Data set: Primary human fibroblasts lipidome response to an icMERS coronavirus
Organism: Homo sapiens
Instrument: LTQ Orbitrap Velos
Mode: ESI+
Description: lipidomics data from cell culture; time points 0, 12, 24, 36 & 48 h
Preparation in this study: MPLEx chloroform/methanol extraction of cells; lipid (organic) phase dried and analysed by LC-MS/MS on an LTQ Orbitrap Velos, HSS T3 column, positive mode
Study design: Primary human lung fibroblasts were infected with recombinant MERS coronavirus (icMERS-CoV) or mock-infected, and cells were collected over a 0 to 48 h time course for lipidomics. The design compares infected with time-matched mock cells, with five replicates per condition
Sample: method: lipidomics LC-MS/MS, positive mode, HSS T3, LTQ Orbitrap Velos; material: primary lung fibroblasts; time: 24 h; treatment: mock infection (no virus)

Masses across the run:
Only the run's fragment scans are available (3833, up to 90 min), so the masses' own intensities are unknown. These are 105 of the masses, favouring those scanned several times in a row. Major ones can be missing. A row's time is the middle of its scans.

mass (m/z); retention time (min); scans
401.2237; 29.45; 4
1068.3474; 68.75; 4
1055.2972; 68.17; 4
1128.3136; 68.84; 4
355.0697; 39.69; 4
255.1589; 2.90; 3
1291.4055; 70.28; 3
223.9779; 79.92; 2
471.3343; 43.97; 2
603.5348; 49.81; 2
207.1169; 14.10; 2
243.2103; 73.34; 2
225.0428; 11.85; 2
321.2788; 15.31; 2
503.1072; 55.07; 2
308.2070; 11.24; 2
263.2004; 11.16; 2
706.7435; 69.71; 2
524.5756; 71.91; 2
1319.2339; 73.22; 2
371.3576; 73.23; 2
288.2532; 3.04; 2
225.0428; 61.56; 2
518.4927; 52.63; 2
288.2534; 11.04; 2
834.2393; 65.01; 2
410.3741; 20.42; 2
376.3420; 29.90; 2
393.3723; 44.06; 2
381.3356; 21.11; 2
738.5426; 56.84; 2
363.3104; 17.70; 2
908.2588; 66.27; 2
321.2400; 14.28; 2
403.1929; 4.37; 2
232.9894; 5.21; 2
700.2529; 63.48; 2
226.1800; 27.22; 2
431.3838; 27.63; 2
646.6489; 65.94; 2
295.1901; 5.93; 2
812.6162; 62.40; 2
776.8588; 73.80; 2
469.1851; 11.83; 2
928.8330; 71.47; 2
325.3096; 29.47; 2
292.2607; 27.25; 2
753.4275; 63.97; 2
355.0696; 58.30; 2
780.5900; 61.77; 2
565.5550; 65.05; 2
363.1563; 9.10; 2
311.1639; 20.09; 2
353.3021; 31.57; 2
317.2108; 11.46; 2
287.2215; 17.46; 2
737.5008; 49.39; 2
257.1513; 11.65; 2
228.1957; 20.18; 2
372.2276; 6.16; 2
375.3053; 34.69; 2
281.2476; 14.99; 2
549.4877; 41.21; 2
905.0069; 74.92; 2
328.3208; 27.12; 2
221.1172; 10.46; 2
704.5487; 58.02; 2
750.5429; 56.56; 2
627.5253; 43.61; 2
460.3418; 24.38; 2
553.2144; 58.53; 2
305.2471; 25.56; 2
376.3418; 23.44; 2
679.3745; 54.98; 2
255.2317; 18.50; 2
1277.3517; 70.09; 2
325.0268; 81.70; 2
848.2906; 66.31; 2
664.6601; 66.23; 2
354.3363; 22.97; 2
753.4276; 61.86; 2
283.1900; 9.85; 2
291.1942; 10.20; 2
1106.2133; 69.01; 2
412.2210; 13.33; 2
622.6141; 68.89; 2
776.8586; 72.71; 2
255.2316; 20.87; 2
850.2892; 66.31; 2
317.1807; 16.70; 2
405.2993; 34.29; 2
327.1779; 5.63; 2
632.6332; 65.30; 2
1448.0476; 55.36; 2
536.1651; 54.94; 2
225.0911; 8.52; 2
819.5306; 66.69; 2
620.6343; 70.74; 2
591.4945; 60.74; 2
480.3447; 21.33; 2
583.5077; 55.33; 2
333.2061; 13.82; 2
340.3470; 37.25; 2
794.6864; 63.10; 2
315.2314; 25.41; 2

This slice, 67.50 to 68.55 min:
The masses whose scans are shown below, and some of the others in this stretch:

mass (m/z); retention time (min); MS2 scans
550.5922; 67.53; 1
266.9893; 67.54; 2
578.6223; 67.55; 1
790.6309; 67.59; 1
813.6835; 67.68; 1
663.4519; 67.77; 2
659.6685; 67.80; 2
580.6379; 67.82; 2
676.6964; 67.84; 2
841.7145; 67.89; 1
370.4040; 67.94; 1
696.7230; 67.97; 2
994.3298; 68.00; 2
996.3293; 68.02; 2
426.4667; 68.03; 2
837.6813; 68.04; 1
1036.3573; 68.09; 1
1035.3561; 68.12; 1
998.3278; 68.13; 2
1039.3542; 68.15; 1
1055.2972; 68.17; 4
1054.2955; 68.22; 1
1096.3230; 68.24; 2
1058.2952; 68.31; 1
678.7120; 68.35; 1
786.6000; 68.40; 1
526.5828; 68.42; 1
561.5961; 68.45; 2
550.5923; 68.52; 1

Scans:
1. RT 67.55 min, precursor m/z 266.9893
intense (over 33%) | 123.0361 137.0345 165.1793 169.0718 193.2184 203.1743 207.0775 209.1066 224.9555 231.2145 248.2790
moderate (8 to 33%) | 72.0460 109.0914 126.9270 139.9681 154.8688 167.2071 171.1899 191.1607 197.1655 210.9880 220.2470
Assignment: Reads as inorganic or metal-containing ion. This scan alone may not settle the call. Confidence 0.78.

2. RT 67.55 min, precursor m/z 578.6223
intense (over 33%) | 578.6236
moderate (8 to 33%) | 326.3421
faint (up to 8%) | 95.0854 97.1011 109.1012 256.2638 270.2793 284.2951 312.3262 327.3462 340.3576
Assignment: [M+H]+ of C39H79NO; a weak lead is N-octadecylhenicosanamide, CCCCCCCCCCCCCCCCCCCCC(=O)NCCCCCCCCCCCCCCCCCC or something close to it. Confidence 0.53. Likely class: Fatty Acyls.
Assigned peaks:
- 578.6236 = C39H80NO+ precursor
- 340.3576 = C22H46NO+
- 326.3421 = C21H44NO+
- 312.3262 = C20H42NO+
- 284.2951 = C18H38NO+
- 270.2793 = C17H36NO+
- 256.2638 = C16H34NO+
- 109.1012 = C8H13+
- 97.1011 = C7H13+
- 95.0854 = C7H11+
Ranked candidates for C39H79NO [M+H]+:
- N-octadecylhenicosanamide, CCCCCCCCCCCCCCCCCCCCC(=O)NCCCCCCCCCCCCCCCCCC, p=0.24
- CCCCCCCCCCCCCCCCCCCCCC(=O)NCCCCCCCCCCCCCCCCC (in silico), p=0.03
- CCCCCCCCCCCCCCCCCCCCCCNC(=O)CCCCCCCCCCCCCCCC (in silico), p=0.03
- something else, p=0.70

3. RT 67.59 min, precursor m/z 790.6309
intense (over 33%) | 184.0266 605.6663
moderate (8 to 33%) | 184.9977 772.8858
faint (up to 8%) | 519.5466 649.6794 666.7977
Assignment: Tentative composition C44H89NO8P+. This scan alone may not settle the call.

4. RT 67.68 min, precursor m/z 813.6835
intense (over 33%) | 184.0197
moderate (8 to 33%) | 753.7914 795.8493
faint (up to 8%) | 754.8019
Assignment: Tentative composition C47H94N2O6P+. This scan alone may not settle the call.

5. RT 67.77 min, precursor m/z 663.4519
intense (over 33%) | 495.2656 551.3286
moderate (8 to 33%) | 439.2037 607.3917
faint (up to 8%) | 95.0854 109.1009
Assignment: Neutral formula C42H63O4P ([M+H]+); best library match Tris(2,4-di-tert-butylphenyl)phosphate, SMILES CC(C)(C)c1ccc(OP(=O)(Oc2ccc(C(C)(C)C)cc2C(C)(C)C)Oc2ccc(C(C)(C)C)cc2C(C)(C)C)c(C(C)(C)C)c1.
Assigned peaks:
- 607.3917 = C38H56O4P+
- 551.3286 = C34H48O4P+
- 495.2656 = C30H40O4P+
- 439.2037 = C26H32O4P+

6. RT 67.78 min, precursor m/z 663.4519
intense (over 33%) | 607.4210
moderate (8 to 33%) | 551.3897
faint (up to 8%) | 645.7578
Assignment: Composition C42H64O4P+; not identified further. This scan alone may not settle the call. Some main peaks are unassigned, so the spectrum may be mixed.

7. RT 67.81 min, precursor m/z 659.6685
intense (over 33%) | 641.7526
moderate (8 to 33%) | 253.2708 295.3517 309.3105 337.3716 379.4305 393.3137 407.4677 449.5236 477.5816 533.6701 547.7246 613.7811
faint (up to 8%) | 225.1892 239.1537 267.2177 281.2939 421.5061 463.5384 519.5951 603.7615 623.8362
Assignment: Tentative composition C45H87O2+. This ion alone may not settle the call. Some main peaks are unassigned, so the spectrum may be mixed.

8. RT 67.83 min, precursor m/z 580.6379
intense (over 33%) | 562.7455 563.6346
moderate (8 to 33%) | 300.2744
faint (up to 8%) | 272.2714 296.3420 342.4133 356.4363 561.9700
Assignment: Tentative composition C39H82NO+. Confidence 0.57.

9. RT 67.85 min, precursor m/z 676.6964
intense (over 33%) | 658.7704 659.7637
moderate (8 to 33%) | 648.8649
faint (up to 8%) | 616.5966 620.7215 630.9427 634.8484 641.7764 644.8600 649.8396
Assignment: Tentative composition C45H90NO2+. This scan alone may not settle the call. Some main peaks are unassigned, so the spectrum may be mixed.

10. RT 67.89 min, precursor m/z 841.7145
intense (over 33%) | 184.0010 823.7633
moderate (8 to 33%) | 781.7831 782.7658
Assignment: Tentative composition C49H98N2O6P+. Confidence 0.54.
Assigned peaks:
- 184.0010 = C3H7NO6P+

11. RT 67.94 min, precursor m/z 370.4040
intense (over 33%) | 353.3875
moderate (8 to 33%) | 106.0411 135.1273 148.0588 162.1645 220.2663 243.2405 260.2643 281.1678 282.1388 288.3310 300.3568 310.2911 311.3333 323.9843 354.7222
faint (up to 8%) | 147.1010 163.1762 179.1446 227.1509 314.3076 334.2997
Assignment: Tentative composition C24H52NO+. This scan alone may not settle the call. Some main peaks are unassigned, so the spectrum may be mixed.

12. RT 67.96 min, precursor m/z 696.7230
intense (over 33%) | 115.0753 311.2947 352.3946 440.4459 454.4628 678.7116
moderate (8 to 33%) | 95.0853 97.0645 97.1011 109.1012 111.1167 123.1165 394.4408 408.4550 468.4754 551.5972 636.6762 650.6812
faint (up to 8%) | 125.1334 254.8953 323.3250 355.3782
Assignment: Level 4: C45H93NO3 | [M+H]+.
Assigned peaks:
- 678.7116 = C45H92NO2+
- 650.6812 = C43H88NO2+
- 468.4754 = C30H62NO2+
- 454.4628 = C29H60NO2+
- 440.4459 = C28H58NO2+
- 408.4550 = C28H58N+
- 394.4408 = C27H56N+
- 352.3946 = C24H50N+
- 311.2947 = C20H39O2+
- 123.1165 = C9H15+
- 115.0753 = C6H11O2+
- 111.1167 = C8H15+
- 109.1012 = C8H13+
- 97.1011 = C7H13+
- 97.0645 = C6H9O+
- 95.0853 = C7H11+

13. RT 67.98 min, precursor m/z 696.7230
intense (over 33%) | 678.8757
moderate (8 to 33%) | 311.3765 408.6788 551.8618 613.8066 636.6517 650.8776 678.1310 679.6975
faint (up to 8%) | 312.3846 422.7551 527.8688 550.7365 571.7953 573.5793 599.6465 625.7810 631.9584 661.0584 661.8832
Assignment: Reads as inorganic or metal-containing ion. Confidence 0.65.

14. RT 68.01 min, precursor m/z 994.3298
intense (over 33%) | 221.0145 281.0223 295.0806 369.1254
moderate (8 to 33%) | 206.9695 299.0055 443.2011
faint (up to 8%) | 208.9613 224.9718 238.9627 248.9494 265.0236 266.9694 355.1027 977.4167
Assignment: Reads as siloxane background ion. This scan alone may not settle the call. Confidence 0.93.

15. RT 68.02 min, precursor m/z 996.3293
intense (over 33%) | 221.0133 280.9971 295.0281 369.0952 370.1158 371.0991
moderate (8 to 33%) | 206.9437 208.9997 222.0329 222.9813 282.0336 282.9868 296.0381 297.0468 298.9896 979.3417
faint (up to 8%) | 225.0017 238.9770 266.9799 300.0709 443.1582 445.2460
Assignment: Reads as siloxane background ion. This scan alone may not settle the call. Confidence 0.93.

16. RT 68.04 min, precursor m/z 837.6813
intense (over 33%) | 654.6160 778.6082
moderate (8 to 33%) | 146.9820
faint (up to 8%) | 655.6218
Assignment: Probably SM 42:1;O2, C47H95N2O6P, as [M+Na]+. Confidence 0.82.
Assigned peaks:
- 778.6082 = C44H86NNaO6P+
- 146.9820 = C2H5NaO4P+

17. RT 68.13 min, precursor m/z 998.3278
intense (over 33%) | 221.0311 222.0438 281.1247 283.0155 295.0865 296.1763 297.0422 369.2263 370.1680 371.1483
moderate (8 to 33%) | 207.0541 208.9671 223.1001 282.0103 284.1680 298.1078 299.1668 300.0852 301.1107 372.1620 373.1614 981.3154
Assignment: Reads as siloxane background ion. This scan alone may not settle the call. Confidence 0.93.

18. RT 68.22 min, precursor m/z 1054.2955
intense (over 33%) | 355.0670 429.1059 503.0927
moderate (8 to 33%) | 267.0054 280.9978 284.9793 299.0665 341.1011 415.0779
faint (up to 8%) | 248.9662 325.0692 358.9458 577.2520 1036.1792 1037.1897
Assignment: Reads as siloxane background ion. This scan alone may not settle the call. Confidence 0.93.

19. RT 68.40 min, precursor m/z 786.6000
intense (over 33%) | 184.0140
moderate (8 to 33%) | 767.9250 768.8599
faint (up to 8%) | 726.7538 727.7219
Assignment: Tentative composition C44H85NO8P+. This scan alone may not settle the call.

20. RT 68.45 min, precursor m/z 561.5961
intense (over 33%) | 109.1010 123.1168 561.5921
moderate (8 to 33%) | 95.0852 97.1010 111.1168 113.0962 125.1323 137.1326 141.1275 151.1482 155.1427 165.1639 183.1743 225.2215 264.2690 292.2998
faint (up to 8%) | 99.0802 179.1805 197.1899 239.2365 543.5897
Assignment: Tentative formulas, best first: C39H77O+, score 0.74. Top candidate: [M+H]+ of C39H76O. Assuming C39H77O+: fragment formulas: 239.2365 C16H31O+, 225.2215 C15H29O+, 197.1899 C13H25O+, 183.1743 C12H23O+, 165.1639 C12H21+, 155.1427 C10H19O+, 151.1482 C11H19+, 141.1275 C9H17O+, 137.1326 C10H17+, 125.1323 C9H17+, 123.1168 C9H15+, 113.0962 C7H13O+, 111.1168 C8H15+, 109.1010 C8H13+, 99.0802 C6H11O+, 97.1010 C7H13+, 95.0852 C7H11+.

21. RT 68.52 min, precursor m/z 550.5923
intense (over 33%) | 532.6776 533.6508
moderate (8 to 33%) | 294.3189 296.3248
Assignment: Reads as inorganic or metal-containing ion. Confidence 0.80.

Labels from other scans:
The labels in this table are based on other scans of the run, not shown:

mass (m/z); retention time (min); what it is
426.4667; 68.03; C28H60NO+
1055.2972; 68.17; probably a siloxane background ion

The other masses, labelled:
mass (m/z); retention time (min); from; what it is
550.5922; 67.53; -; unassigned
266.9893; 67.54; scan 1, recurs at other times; probably an inorganic or metal-containing ion (perhaps background, or a peak's tail)
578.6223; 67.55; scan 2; tentatively N-octadecylhenicosanamide or an isomer, C39H79NO [M+H]+
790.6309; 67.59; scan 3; tentatively C44H89NO8P+
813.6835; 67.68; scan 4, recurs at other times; tentatively C47H94N2O6P+ (perhaps background, or a peak's tail)
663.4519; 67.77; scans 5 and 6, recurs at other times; putatively Tris(2,4-di-tert-butylphenyl)phosphate, C42H63O4P [M+H]+, usually a lab contaminant (perhaps background, or a peak's tail)
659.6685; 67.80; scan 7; tentatively C45H87O2+ (the spectrum may be mixed)
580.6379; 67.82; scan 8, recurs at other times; tentatively C39H82NO+ (perhaps background, or a peak's tail)
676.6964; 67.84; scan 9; tentatively C45H90NO2+ (the spectrum may be mixed)
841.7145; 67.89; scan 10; tentatively C49H98N2O6P+
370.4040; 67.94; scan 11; tentatively C24H52NO+ (the spectrum may be mixed)
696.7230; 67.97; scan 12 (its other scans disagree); probably C45H93NO3 [M+H]+
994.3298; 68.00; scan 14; probably a siloxane background ion
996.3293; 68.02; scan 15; probably a siloxane background ion
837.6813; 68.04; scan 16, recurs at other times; likely SM 42:1;O2, C47H95N2O6P [M+Na]+ (perhaps background, or a peak's tail)
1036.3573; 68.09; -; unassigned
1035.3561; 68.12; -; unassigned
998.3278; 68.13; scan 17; probably a siloxane background ion
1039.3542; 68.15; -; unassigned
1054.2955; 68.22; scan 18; probably a siloxane background ion
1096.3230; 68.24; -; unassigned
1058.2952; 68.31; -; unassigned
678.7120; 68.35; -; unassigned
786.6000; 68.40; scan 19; tentatively C44H85NO8P+
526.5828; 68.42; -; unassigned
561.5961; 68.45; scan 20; unassigned
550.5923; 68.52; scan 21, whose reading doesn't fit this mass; unassigned